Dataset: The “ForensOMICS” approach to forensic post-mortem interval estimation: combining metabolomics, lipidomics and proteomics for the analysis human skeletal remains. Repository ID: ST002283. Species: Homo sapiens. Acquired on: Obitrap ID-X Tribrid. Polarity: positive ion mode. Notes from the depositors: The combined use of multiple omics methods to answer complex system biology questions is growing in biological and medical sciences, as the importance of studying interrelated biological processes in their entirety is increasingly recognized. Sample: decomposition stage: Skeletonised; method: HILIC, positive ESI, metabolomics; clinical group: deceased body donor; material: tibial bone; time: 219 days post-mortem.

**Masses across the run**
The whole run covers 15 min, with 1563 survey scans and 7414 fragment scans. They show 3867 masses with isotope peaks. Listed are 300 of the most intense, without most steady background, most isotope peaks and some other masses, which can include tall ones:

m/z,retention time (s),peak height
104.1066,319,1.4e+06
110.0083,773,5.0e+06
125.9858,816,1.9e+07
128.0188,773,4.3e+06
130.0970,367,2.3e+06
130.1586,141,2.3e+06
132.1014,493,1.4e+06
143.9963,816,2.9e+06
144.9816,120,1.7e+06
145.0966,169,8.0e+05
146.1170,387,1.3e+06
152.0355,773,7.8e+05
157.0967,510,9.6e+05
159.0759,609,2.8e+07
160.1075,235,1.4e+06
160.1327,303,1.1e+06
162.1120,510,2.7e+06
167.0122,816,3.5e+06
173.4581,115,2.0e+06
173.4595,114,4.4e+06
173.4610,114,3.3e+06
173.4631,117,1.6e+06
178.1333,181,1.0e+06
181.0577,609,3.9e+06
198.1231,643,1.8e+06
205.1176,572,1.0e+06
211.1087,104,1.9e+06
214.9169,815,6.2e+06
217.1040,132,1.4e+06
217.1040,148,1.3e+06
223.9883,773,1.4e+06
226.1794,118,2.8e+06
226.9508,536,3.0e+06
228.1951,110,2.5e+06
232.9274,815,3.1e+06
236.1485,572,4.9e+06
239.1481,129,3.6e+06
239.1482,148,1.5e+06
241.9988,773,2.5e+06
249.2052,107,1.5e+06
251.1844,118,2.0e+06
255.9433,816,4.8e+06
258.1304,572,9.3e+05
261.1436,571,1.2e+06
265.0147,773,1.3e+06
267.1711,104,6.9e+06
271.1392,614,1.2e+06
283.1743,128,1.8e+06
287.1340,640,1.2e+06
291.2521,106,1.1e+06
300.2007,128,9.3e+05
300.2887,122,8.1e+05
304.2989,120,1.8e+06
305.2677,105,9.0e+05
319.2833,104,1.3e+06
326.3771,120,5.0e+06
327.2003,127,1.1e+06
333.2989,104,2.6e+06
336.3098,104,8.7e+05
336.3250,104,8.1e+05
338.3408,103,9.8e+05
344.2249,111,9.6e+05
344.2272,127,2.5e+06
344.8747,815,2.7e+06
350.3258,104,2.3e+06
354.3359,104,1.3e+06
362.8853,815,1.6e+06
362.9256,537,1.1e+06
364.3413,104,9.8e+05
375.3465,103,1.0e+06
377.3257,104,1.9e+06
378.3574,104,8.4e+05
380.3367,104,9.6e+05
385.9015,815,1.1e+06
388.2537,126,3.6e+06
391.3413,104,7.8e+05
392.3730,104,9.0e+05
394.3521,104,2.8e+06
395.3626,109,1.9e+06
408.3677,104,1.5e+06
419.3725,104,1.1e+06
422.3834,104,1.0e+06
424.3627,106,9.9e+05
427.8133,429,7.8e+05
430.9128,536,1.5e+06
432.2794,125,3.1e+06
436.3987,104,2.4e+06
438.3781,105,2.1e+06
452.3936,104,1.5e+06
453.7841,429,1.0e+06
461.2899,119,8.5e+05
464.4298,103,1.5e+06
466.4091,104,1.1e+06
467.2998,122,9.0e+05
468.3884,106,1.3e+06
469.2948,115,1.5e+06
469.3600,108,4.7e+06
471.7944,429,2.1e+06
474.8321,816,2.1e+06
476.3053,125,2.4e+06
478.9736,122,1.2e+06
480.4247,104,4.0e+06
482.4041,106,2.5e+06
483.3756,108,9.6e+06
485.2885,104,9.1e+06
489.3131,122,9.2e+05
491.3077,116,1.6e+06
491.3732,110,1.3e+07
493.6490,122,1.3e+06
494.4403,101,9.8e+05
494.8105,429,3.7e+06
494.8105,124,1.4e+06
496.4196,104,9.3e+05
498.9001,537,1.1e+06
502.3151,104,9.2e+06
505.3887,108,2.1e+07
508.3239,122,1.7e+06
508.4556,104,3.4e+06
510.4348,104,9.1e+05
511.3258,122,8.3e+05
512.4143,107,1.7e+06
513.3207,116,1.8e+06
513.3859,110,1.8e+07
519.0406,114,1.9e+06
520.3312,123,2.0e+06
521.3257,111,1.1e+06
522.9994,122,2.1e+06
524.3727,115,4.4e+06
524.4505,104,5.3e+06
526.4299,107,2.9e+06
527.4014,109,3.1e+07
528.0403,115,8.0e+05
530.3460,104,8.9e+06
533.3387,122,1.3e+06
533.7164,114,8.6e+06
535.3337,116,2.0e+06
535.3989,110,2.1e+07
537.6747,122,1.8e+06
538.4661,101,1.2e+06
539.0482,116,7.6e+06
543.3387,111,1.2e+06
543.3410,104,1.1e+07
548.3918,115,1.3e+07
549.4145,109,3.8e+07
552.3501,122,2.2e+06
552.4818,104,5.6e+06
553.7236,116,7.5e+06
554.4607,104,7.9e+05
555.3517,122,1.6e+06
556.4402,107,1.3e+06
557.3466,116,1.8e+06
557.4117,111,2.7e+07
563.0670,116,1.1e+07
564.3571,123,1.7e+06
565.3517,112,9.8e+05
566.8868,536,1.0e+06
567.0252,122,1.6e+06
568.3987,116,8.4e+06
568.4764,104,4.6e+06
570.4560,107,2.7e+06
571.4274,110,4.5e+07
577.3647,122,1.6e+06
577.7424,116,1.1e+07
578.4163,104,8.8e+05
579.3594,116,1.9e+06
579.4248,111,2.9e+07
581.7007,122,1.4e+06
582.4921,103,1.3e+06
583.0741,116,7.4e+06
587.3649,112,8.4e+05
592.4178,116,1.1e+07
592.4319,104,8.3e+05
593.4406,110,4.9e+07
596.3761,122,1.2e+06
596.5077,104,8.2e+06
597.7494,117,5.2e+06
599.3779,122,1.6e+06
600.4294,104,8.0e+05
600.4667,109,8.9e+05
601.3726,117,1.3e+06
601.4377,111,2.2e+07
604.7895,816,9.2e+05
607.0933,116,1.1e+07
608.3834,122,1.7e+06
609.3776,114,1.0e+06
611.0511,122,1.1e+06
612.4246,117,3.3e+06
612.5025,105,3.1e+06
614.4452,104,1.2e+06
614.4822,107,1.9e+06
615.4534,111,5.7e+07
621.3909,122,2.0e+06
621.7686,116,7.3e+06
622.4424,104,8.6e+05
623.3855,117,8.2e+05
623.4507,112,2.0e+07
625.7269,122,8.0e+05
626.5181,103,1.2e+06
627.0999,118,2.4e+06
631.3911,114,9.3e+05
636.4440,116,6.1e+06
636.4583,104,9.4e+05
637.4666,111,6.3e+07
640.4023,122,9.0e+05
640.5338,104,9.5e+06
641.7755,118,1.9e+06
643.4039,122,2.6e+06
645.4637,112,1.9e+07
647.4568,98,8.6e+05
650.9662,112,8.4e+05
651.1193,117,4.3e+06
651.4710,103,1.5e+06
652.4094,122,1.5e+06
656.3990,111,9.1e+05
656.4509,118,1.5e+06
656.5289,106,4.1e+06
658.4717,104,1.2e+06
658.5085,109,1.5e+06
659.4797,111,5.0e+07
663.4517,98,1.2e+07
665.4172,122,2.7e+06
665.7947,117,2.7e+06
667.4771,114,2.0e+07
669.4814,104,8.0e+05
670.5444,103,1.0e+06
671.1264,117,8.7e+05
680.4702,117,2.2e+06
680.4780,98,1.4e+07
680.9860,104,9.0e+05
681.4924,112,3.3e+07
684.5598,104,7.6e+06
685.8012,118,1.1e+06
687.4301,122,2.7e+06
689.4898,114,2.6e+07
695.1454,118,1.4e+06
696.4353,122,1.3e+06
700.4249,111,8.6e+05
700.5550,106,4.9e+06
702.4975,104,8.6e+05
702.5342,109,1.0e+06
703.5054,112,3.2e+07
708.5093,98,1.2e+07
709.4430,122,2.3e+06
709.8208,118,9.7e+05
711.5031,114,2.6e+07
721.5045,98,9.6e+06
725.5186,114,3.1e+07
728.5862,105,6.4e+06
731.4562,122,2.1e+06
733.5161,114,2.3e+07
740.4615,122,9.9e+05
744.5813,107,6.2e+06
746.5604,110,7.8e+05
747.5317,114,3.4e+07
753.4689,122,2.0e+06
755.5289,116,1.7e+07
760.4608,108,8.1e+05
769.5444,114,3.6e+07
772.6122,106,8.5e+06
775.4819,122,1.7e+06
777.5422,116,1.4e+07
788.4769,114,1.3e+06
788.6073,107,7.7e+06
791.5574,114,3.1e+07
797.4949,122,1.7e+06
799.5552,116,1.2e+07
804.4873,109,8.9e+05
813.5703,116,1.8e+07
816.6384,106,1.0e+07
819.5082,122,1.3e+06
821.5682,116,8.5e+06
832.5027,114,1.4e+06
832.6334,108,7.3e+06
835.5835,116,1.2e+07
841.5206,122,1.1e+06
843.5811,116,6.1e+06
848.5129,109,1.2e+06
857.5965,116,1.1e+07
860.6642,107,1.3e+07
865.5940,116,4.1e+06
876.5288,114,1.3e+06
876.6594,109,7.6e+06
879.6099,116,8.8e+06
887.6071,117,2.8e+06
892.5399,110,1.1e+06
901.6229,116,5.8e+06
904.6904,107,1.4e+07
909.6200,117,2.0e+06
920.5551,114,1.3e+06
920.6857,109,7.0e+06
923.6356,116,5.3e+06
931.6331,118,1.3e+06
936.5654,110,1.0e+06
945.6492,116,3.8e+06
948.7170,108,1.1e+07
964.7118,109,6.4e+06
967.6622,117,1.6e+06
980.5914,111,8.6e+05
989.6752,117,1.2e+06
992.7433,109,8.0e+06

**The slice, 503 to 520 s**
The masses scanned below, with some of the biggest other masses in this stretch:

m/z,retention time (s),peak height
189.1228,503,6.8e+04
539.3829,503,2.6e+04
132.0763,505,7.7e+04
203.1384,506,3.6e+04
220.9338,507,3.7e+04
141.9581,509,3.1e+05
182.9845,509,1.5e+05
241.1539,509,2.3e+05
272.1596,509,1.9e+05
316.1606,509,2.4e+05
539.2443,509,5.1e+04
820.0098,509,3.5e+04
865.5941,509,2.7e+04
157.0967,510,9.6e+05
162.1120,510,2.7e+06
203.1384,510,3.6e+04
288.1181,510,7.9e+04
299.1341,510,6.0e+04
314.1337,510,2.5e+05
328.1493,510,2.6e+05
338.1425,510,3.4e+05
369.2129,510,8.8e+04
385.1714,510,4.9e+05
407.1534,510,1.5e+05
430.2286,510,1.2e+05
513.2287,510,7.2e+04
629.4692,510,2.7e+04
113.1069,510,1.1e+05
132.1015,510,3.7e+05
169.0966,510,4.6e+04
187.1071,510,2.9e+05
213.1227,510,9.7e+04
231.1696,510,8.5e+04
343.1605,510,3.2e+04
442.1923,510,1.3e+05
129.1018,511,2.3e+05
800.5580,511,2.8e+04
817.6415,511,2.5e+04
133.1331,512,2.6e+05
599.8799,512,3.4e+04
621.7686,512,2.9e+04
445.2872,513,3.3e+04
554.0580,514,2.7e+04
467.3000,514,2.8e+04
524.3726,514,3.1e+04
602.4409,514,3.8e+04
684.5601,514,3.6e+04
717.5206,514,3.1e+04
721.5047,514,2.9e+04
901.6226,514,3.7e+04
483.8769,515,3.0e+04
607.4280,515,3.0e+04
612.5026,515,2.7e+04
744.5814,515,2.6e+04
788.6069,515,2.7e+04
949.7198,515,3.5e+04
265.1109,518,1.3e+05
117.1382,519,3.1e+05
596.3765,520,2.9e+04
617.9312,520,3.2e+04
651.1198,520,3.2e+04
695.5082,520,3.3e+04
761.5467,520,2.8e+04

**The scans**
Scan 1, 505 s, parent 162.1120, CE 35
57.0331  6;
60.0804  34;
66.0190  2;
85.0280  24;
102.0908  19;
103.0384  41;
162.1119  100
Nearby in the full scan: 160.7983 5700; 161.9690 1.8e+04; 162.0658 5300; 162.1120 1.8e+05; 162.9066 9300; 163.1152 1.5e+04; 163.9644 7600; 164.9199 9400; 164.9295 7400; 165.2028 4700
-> Ion formula C7H16NO3+; adduct and structure open. (p = 1.00). Class: Organonitrogen compounds.
Annotated peaks: m/z 57.0331 C3H5O+; m/z 60.0804 C3H10N+; m/z 85.0280 C4H5O2+; m/z 102.0908 C5H12NO+ (C2H4O2 lost); m/z 103.0384 C4H7O3+ (C3H9N lost); m/z 162.1119 C7H16NO3+ precursor

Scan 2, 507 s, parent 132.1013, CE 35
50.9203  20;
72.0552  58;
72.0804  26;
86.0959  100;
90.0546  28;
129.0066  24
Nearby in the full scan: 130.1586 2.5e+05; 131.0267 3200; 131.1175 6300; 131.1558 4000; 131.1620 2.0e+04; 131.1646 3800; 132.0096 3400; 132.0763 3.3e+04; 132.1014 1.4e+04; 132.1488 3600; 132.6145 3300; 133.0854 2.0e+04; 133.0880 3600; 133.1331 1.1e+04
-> Likely formula C6H13NO2 ([M+H]+, ion C6H14NO2+). (p = 0.91). Class: Carboxylic acids and derivatives.
Structure candidates for C6H13NO2 [M+H]+, most likely first: 0.28 2-(propylamino)propanoic acid, CCCNC(C)C(=O)O; 0.72 something else
Annotated peaks: m/z 72.0804 C4H10N+ (C2H4O2 lost); m/z 86.0959 C5H12N+ (CH2O2 lost); m/z 90.0546 C3H8NO2+ (C3H6 lost)

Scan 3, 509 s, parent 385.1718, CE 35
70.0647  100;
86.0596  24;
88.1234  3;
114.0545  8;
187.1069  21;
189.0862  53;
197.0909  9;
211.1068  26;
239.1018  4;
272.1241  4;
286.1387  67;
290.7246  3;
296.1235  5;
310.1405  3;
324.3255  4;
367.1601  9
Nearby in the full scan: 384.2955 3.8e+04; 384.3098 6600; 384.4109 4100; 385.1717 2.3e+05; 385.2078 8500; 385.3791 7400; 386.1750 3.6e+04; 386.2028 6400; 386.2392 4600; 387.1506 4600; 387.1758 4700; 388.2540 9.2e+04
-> No formula scored well. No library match.

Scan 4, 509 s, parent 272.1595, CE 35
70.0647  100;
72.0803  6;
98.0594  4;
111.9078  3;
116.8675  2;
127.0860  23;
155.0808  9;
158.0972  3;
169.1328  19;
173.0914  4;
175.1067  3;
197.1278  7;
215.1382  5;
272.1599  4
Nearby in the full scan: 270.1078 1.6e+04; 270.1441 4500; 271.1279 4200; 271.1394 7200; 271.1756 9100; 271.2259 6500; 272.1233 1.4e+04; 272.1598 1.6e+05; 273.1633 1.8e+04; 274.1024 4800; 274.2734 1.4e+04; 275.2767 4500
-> Likely Pro-Val-Gly, CC(C)C(NC(=O)C1CCCN1)C(=O)NCC(=O)O or a close isomer (C12H21N3O4, [M+H]+). (p = 0.78).
Annotated peaks: m/z 70.0647 C4H8N+; m/z 72.0803 C4H10N+; m/z 127.0860 C6H11N2O+; m/z 155.0808 C7H11N2O2+; m/z 169.1328 C9H17N2O+; m/z 173.0914 C7H13N2O3+ (C5H9NO lost); m/z 197.1278 C10H17N2O2+ (C2H5NO2 lost); m/z 215.1382 C10H19N2O3+ (C2H3NO lost); m/z 272.1599 C12H22N3O4+ precursor

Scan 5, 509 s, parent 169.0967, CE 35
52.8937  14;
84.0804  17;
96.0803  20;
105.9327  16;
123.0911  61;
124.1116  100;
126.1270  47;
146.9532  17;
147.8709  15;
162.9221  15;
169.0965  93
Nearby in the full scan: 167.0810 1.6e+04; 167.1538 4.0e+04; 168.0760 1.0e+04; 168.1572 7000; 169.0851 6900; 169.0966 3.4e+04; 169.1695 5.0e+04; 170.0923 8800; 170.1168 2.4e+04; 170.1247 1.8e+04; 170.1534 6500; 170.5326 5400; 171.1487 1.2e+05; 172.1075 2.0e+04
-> Likely formula C8H12N2O2 ([M+H]+, ion C8H13N2O2+). Much of the strong signal is not assigned to this ion. The spectrum may be mixed.

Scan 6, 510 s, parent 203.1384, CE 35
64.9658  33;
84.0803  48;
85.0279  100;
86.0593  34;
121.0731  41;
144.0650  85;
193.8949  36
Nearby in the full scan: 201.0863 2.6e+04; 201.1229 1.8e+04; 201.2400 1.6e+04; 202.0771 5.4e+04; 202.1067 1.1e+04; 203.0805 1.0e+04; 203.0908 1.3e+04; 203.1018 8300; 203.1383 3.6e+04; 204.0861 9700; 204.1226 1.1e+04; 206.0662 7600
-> Tentative composition C9H19N2O3+. (p = 0.82).
Structure candidates for C9H19N2O3 [M]+, most likely first: 0.19 3-acetamido-4-(trimethylazaniumyl)butanoate, CC(=O)NC(CC(=O)O)C[N+](C)(C)C; 0.81 something else
Annotated peaks: m/z 84.0803 C5H10N+; m/z 85.0279 C4H5O2+; m/z 86.0593 C4H8NO+; m/z 144.0650 C6H10NO3+ (C3H9N lost)

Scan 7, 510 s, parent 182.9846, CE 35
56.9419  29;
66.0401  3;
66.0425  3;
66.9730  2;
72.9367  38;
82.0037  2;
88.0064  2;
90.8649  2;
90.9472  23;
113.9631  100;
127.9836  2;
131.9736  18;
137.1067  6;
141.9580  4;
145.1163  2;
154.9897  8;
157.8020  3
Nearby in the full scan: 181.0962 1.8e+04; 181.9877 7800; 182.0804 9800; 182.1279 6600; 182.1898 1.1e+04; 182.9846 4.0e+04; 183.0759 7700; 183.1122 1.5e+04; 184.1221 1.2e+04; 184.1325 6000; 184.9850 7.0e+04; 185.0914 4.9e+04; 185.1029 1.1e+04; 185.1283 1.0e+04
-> Likely inorganic or metal-containing ion. (p = 0.80)

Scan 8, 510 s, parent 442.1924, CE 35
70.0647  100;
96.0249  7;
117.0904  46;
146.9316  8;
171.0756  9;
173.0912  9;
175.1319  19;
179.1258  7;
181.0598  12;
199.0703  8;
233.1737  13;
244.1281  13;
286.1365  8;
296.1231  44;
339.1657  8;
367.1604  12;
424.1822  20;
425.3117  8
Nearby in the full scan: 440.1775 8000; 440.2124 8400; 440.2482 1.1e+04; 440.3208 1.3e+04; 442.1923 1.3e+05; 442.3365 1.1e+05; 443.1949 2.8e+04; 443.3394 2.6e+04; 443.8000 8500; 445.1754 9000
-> Likely metal adduct ion. (p = 0.53)

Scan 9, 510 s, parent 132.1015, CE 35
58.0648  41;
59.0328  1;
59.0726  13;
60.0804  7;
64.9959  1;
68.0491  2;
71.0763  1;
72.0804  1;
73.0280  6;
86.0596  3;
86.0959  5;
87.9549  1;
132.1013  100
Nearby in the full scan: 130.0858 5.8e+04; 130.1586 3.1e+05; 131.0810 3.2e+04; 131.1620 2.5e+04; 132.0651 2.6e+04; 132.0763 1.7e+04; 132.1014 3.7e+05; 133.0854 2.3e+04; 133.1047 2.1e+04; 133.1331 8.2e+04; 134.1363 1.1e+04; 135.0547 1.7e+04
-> Ion formula C6H14NO2+; adduct and structure open. (p = 1.00).
Structure candidates for C6H13NO2 [M+H]+, most likely first: 0.26 Alanine betaine, CC(C(=O)[O-])[N+](C)(C)C; 0.74 something else
Annotated peaks: m/z 58.0648 C3H8N+ (C3H6O2 lost); m/z 60.0804 C3H10N+ (C3H4O2 lost); m/z 68.0491 C4H6N+; m/z 73.0280 C3H5O2+ (C3H9N lost); m/z 86.0596 C4H8NO+ (C2H6O lost); m/z 86.0959 C5H12N+ (CH2O2 lost); m/z 132.1013 C6H14NO2+ precursor

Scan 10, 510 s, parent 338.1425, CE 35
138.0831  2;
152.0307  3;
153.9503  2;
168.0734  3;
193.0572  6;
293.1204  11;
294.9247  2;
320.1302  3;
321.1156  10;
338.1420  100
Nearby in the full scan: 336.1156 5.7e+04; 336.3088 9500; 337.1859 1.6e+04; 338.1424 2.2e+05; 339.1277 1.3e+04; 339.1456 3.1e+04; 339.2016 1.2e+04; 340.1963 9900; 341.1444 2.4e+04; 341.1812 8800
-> Likely N2-Acetyl-glutaminyl-glutamamide, CC(=O)NC(CCC(N)=O)C(=O)NC(CCC(N)=O)C(N)=O or a close isomer (C12H21N5O5, [M+Na]+). (p = 0.75).
Annotated peaks: m/z 152.0307 C5H7NNaO3+; m/z 168.0734 C5H11N3NaO2+; m/z 193.0572 C7H10N2NaO3+; m/z 293.1204 C11H18N4NaO4+ (CH3NO lost); m/z 321.1156 C12H18N4NaO5+ (NH3 lost); m/z 338.1420 C12H21N5NaO5+ precursor

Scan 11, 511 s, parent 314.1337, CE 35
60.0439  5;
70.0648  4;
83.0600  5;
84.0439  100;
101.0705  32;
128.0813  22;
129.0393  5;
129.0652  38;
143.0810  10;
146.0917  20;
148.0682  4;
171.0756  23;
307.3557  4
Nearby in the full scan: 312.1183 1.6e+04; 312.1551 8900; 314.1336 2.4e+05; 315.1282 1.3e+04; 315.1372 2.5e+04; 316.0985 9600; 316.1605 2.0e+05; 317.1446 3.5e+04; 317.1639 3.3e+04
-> Ion formula C13H20N3O6+; adduct and structure open. (p = 0.91). Class: Carboxylic acids and derivatives.
Annotated peaks: m/z 60.0439 C2H6NO+; m/z 70.0648 C4H8N+; m/z 83.0600 C4H7N2+; m/z 84.0439 C4H6NO+; m/z 101.0705 C4H9N2O+; m/z 128.0813 C5H10N3O+; m/z 129.0652 C5H9N2O2+; m/z 143.0810 C6H11N2O2+; m/z 146.0917 C5H12N3O2+; m/z 171.0756 C7H11N2O3+

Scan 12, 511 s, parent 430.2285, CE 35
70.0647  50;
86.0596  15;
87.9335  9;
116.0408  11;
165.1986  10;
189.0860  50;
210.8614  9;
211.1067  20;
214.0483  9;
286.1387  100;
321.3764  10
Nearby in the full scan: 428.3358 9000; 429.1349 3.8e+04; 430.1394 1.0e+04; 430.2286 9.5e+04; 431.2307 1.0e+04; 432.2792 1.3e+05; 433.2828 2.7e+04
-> No formula scored well. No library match.

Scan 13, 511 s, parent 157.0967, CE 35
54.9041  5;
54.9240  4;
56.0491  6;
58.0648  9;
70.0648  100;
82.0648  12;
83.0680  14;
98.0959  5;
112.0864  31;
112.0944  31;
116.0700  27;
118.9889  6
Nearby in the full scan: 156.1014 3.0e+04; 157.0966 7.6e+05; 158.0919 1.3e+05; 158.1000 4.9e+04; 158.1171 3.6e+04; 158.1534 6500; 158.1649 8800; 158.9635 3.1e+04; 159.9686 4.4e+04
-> Likely formula C7H12N2O2 ([M+H]+, ion C7H13N2O2+). (p = 0.90).
Annotated peaks: m/z 56.0491 C3H6N+; m/z 58.0648 C3H8N+ (C4H5NO2 lost); m/z 70.0648 C4H8N+ (C3H5NO2 lost); m/z 82.0648 C5H8N+ (C2H5NO2 lost); m/z 98.0959 C6H12N+ (CHNO2 lost); m/z 116.0700 C5H10NO2+ (C2H3N lost)

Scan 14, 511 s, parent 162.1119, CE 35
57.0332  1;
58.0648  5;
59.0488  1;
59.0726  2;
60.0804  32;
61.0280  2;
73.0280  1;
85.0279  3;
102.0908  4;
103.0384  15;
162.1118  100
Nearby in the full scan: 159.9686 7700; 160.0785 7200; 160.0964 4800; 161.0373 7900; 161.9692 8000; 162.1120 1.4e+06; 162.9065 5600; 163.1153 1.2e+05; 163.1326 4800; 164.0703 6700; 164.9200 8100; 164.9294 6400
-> Ion formula C7H16NO3+; adduct and structure open. (p = 1.00).
Annotated peaks: m/z 58.0648 C3H8N+; m/z 60.0804 C3H10N+; m/z 61.0280 C2H5O2+; m/z 73.0280 C3H5O2+ (C4H11NO lost); m/z 85.0279 C4H5O2+; m/z 102.0908 C5H12NO+ (C2H4O2 lost); m/z 103.0384 C4H7O3+ (C3H9N lost); m/z 162.1118 C7H16NO3+ precursor

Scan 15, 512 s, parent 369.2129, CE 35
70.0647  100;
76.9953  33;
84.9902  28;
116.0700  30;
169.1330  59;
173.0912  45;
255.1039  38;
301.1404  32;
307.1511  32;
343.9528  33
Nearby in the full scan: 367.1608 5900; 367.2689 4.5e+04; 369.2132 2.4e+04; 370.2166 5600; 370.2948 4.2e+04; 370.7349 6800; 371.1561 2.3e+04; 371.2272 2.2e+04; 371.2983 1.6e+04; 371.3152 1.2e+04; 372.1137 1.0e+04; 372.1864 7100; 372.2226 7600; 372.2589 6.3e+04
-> [M+H]+ of C17H28N4O5; a weak lead is Pro-Val-Gly-Pro, CC(C)C(NC(=O)C1CCCN1)C(=O)NCC(=O)N1CCCC1C(=O)O or something close to it. (p = 0.57).
Annotated peaks: m/z 70.0647 C4H8N+; m/z 116.0700 C5H10NO2+; m/z 169.1330 C9H17N2O+; m/z 173.0912 C7H13N2O3+; m/z 301.1404 C16H19N3O3+•; m/z 307.1511 C15H21N3O4+•

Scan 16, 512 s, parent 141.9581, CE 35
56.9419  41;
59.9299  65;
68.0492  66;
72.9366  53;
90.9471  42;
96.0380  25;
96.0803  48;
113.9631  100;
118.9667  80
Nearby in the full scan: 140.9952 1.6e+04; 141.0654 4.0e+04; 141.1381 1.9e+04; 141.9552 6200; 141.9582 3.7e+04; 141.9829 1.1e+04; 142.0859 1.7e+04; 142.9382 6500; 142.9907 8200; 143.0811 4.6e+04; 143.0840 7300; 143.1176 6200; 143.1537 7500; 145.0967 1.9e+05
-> Likely inorganic or metal-containing ion. (p = 0.80) The spectrum may be mixed.

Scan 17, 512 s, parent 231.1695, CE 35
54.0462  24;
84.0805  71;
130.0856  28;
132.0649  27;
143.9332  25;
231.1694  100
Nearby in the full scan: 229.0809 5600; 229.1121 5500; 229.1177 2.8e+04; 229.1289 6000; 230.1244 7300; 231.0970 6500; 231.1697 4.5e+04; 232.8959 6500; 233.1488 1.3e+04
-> [M+H]+ of C11H22N2O3; a weak lead is Lys-C5:0, CCCCC(=O)NC(CCCCN)C(=O)O or something close to it. This structure is predicted, not taken from a compound database. (p = 0.52).
Annotated peaks: m/z 84.0805 C5H10N+; m/z 130.0856 C6H12NO2+; m/z 132.0649 C5H10NO3+ (C6H13N lost); m/z 231.1694 C11H23N2O3+ precursor

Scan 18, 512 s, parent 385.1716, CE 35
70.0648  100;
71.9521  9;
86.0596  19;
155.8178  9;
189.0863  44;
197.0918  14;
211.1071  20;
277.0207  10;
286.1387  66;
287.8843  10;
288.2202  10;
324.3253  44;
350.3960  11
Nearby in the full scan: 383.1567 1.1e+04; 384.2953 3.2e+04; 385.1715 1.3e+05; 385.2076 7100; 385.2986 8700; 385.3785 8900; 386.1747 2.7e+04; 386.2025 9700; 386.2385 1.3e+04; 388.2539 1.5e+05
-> No formula scored well. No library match.

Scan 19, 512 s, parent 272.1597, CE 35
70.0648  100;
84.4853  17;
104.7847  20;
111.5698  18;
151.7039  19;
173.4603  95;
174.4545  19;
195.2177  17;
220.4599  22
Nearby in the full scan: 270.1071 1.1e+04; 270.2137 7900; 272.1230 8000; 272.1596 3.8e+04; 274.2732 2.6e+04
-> Ion formula C12H22N3O4+; adduct and structure open. This scan alone may not settle the call. Much of the strong signal is not assigned to this ion.

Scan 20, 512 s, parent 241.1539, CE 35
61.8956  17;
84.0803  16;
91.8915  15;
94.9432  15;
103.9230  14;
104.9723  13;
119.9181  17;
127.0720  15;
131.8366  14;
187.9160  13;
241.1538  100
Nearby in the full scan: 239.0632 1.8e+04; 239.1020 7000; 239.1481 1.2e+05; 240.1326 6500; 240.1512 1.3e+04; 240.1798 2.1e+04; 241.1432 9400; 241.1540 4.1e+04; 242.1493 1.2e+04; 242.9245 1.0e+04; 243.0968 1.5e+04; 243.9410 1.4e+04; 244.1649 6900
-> Tentative composition C12H21N2O3+. This scan alone may not settle the call. Much of the strong signal is not assigned to this ion.

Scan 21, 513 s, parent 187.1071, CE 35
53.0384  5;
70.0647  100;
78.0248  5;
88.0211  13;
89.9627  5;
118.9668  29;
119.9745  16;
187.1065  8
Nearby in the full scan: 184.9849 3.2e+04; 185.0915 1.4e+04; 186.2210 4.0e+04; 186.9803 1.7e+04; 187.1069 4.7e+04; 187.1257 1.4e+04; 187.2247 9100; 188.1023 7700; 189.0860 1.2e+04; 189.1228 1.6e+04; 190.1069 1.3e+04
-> Likely formula C8H14N2O3 ([M+H]+, ion C8H15N2O3+). (p = 0.95).
Structure candidates for C8H14N2O3 [M+H]+, most likely first: 0.38 H-pro-ala-oh, CC(NC(=O)C1CCCN1)C(=O)O; 0.04 Alanyl-proline, CC(N)C(=O)N1CCCC1C(=O)O; 0.58 something else
Annotated peaks: m/z 53.0384 C4H5+; m/z 70.0647 C4H8N+; m/z 187.1065 C8H15N2O3+ precursor

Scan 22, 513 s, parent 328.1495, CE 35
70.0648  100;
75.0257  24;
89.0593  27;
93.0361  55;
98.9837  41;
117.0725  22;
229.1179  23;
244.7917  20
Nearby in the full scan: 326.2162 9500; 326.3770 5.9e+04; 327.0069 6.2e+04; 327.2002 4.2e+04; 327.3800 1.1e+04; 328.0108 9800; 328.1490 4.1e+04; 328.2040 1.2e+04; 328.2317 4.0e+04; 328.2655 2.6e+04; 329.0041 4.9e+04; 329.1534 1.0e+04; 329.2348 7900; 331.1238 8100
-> No formula scored well. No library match. The spectrum may be mixed.

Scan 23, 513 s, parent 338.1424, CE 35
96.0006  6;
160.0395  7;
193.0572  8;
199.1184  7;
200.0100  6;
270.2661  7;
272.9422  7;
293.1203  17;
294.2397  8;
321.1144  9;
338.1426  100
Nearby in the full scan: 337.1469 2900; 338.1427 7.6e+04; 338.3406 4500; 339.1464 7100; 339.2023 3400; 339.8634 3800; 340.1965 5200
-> Likely N2-Acetyl-glutaminyl-glutamamide, CC(=O)NC(CCC(N)=O)C(=O)NC(CCC(N)=O)C(N)=O or a close isomer (C12H21N5O5, [M+Na]+). This ion alone may not settle the call. (p = 0.73).
Annotated peaks: m/z 160.0395 C9H6NO2+; m/z 193.0572 C7H10N2NaO3+; m/z 199.1184 C8H15N4O2+; m/z 293.1203 C11H18N4NaO4+ (CH3NO lost); m/z 321.1144 C12H18N4NaO5+ (NH3 lost); m/z 338.1426 C12H21N5NaO5+ precursor

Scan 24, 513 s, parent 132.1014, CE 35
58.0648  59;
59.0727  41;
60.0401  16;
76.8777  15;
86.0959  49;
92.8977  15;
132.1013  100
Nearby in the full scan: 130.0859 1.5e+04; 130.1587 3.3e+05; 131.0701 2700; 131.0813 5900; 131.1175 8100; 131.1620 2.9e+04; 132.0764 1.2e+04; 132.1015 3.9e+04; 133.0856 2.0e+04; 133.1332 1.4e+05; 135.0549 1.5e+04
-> Ion formula C6H14NO2+; adduct and structure open. (p = 1.00).
Structure candidates for C6H13NO2 [M+H]+, most likely first: 0.26 Alanine betaine, CC(C(=O)[O-])[N+](C)(C)C; 0.74 something else
Annotated peaks: m/z 58.0648 C3H8N+ (C3H6O2 lost); m/z 86.0959 C5H12N+ (CH2O2 lost); m/z 132.1013 C6H14NO2+ precursor

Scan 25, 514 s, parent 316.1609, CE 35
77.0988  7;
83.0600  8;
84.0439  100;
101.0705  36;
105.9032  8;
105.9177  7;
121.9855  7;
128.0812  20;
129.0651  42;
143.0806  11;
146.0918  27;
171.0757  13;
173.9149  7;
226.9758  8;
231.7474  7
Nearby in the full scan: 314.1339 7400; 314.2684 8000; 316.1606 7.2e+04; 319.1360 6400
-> Appears at about the same time as scan 10, and together they fit one molecule, C12H21N5O5, as [M+Na]+ there and [M+H]+ here. Likely N2-Acetyl-glutaminyl-glutamamide, CC(=O)NC(CCC(N)=O)C(=O)NC(CCC(N)=O)C(N)=O or a close isomer (C12H21N5O5, [M+H]+). (p = 0.76).
Annotated peaks: m/z 83.0600 C4H7N2+; m/z 84.0439 C4H6NO+; m/z 101.0705 C4H9N2O+; m/z 128.0812 C5H10N3O+; m/z 129.0651 C5H9N2O2+; m/z 143.0806 C6H11N2O2+; m/z 146.0918 C5H12N3O2+; m/z 171.0757 C7H11N2O3+

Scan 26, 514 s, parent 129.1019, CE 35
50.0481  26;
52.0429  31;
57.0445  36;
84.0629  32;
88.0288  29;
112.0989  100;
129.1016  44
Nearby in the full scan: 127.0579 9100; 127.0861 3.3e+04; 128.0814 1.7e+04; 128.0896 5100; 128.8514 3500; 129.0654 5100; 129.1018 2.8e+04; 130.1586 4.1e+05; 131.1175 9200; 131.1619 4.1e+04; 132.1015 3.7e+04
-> Tentative composition C6H13N2O+. (p = 0.76).
Annotated peaks: m/z 57.0445 C2H5N2+ (C4H8O lost); m/z 129.1016 C6H13N2O+ precursor

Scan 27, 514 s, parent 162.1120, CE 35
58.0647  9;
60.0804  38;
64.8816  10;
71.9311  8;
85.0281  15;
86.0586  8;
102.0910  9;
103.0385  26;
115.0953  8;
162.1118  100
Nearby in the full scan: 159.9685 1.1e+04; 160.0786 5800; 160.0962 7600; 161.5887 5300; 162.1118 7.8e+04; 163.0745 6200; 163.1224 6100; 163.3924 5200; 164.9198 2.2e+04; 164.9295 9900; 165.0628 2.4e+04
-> Ion formula C7H16NO3+; adduct and structure open. (p = 1.00).
Annotated peaks: m/z 58.0647 C3H8N+; m/z 60.0804 C3H10N+; m/z 85.0281 C4H5O2+; m/z 86.0586 C4H8NO+ (C3H8O2 lost); m/z 102.0910 C5H12NO+ (C2H4O2 lost); m/z 103.0385 C4H7O3+ (C3H9N lost); m/z 162.1118 C7H16NO3+ precursor

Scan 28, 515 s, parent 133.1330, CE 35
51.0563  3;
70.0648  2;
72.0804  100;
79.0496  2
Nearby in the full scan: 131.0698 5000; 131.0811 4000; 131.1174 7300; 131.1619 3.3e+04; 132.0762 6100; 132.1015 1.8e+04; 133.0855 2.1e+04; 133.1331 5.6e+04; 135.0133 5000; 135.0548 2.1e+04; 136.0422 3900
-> Likely formula C6H16N2O ([M+H]+, ion C6H17N2O+). (p = 0.90).
Structure candidates for C6H16N2O [M+H]+, most likely first: 0.07 CCNCC[N+](C)(C)[O-] (in silico); 0.05 2-[2-(ethylamino)ethoxy]ethanamine, CCNCCOCCN; 0.88 something else
Annotated peaks: m/z 72.0804 C4H10N+ (C2H7NO lost)

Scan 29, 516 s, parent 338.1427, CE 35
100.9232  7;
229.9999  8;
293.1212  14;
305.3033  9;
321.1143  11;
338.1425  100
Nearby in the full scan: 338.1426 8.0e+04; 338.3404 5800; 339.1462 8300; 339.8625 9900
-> Likely formula C12H21N5O5 ([M+Na]+, ion C12H21N5NaO5+). This scan alone may not settle the call. (p = 0.91).
Structure candidates for C12H21N5O5 [M+Na]+, most likely first: 0.34 N2-Acetyl-glutaminyl-glutamamide, CC(=O)NC(CCC(N)=O)C(=O)NC(CCC(N)=O)C(N)=O; 0.66 something else
Annotated peaks: m/z 293.1212 C11H18N4NaO4+ (CH3NO lost); m/z 321.1143 C12H18N4NaO5+ (NH3 lost); m/z 338.1425 C12H21N5NaO5+ precursor

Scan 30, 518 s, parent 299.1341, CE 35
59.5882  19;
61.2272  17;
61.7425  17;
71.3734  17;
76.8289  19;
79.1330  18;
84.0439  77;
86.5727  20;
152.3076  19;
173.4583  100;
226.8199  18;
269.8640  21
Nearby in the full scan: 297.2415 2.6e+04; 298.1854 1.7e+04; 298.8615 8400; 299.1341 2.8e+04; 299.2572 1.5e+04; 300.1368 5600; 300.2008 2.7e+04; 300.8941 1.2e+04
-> Tentative composition C12H19N4O5+. Much of the strong signal is not assigned to this ion.

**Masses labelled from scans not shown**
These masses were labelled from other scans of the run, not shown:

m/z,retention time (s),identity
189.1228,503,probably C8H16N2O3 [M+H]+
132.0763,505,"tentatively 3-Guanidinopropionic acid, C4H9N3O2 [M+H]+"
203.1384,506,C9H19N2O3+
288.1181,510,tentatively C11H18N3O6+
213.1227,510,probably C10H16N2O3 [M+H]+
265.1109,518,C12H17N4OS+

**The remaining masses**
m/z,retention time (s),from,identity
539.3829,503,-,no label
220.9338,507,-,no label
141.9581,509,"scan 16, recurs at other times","probably an inorganic or metal-containing ion (perhaps background, or a peak's tail)"
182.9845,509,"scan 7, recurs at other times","probably an inorganic or metal-containing ion (perhaps background, or a peak's tail)"
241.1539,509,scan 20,tentatively C12H21N2O3+ (the spectrum may be mixed)
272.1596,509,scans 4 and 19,"likely Pro-Val-Gly or an isomer, C12H21N3O4 [M+H]+"
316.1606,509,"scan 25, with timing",probably [M+H]+ of the molecule that gives 338.1425 (likely N2-Acetyl-glutaminyl-glutamamide or an isomer)
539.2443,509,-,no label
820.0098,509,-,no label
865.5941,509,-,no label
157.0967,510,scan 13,probably C7H12N2O2 [M+H]+
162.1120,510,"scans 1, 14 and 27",C7H16NO3+
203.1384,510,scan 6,tentatively C9H19N2O3+
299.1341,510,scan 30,tentatively C12H19N4O5+ (the spectrum may be mixed)
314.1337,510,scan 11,C13H20N3O6+
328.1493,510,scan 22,no label
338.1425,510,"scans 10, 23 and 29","likely N2-Acetyl-glutaminyl-glutamamide or an isomer, C12H21N5O5 [M+Na]+"
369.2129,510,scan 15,"tentatively Pro-Val-Gly-Pro or an isomer, C17H28N4O5 [M+H]+"
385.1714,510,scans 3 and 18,no label
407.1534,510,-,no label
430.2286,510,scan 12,no label
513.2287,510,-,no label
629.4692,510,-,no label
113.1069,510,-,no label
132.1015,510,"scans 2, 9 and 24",probably C6H13NO2 [M+H]+
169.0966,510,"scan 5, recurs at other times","probably C8H12N2O2 [M+H]+ (the spectrum may be mixed) (perhaps background, or a peak's tail)"
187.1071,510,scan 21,probably C8H14N2O3 [M+H]+
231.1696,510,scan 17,"tentatively Lys-C5:0 or an isomer, C11H22N2O3 [M+H]+"
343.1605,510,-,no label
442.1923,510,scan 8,probably a metal adduct ion
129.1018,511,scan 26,tentatively C6H13N2O+
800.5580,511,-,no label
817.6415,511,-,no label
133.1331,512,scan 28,probably C6H16N2O [M+H]+
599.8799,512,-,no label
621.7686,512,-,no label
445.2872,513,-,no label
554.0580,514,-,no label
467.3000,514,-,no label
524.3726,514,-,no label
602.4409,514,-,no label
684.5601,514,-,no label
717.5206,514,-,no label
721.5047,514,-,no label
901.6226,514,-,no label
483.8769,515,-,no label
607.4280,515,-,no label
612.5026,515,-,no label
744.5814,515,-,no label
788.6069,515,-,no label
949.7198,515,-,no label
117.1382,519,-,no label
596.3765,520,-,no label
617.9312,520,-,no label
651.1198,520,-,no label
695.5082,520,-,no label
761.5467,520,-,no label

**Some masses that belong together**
- At 510 s, 2 masses probably come from one molecule, likely N2-Acetyl-glutaminyl-glutamamide or an isomer (C12H21N5O5): 338.1425 [M+Na]+ and 316.1606 [M+H]+.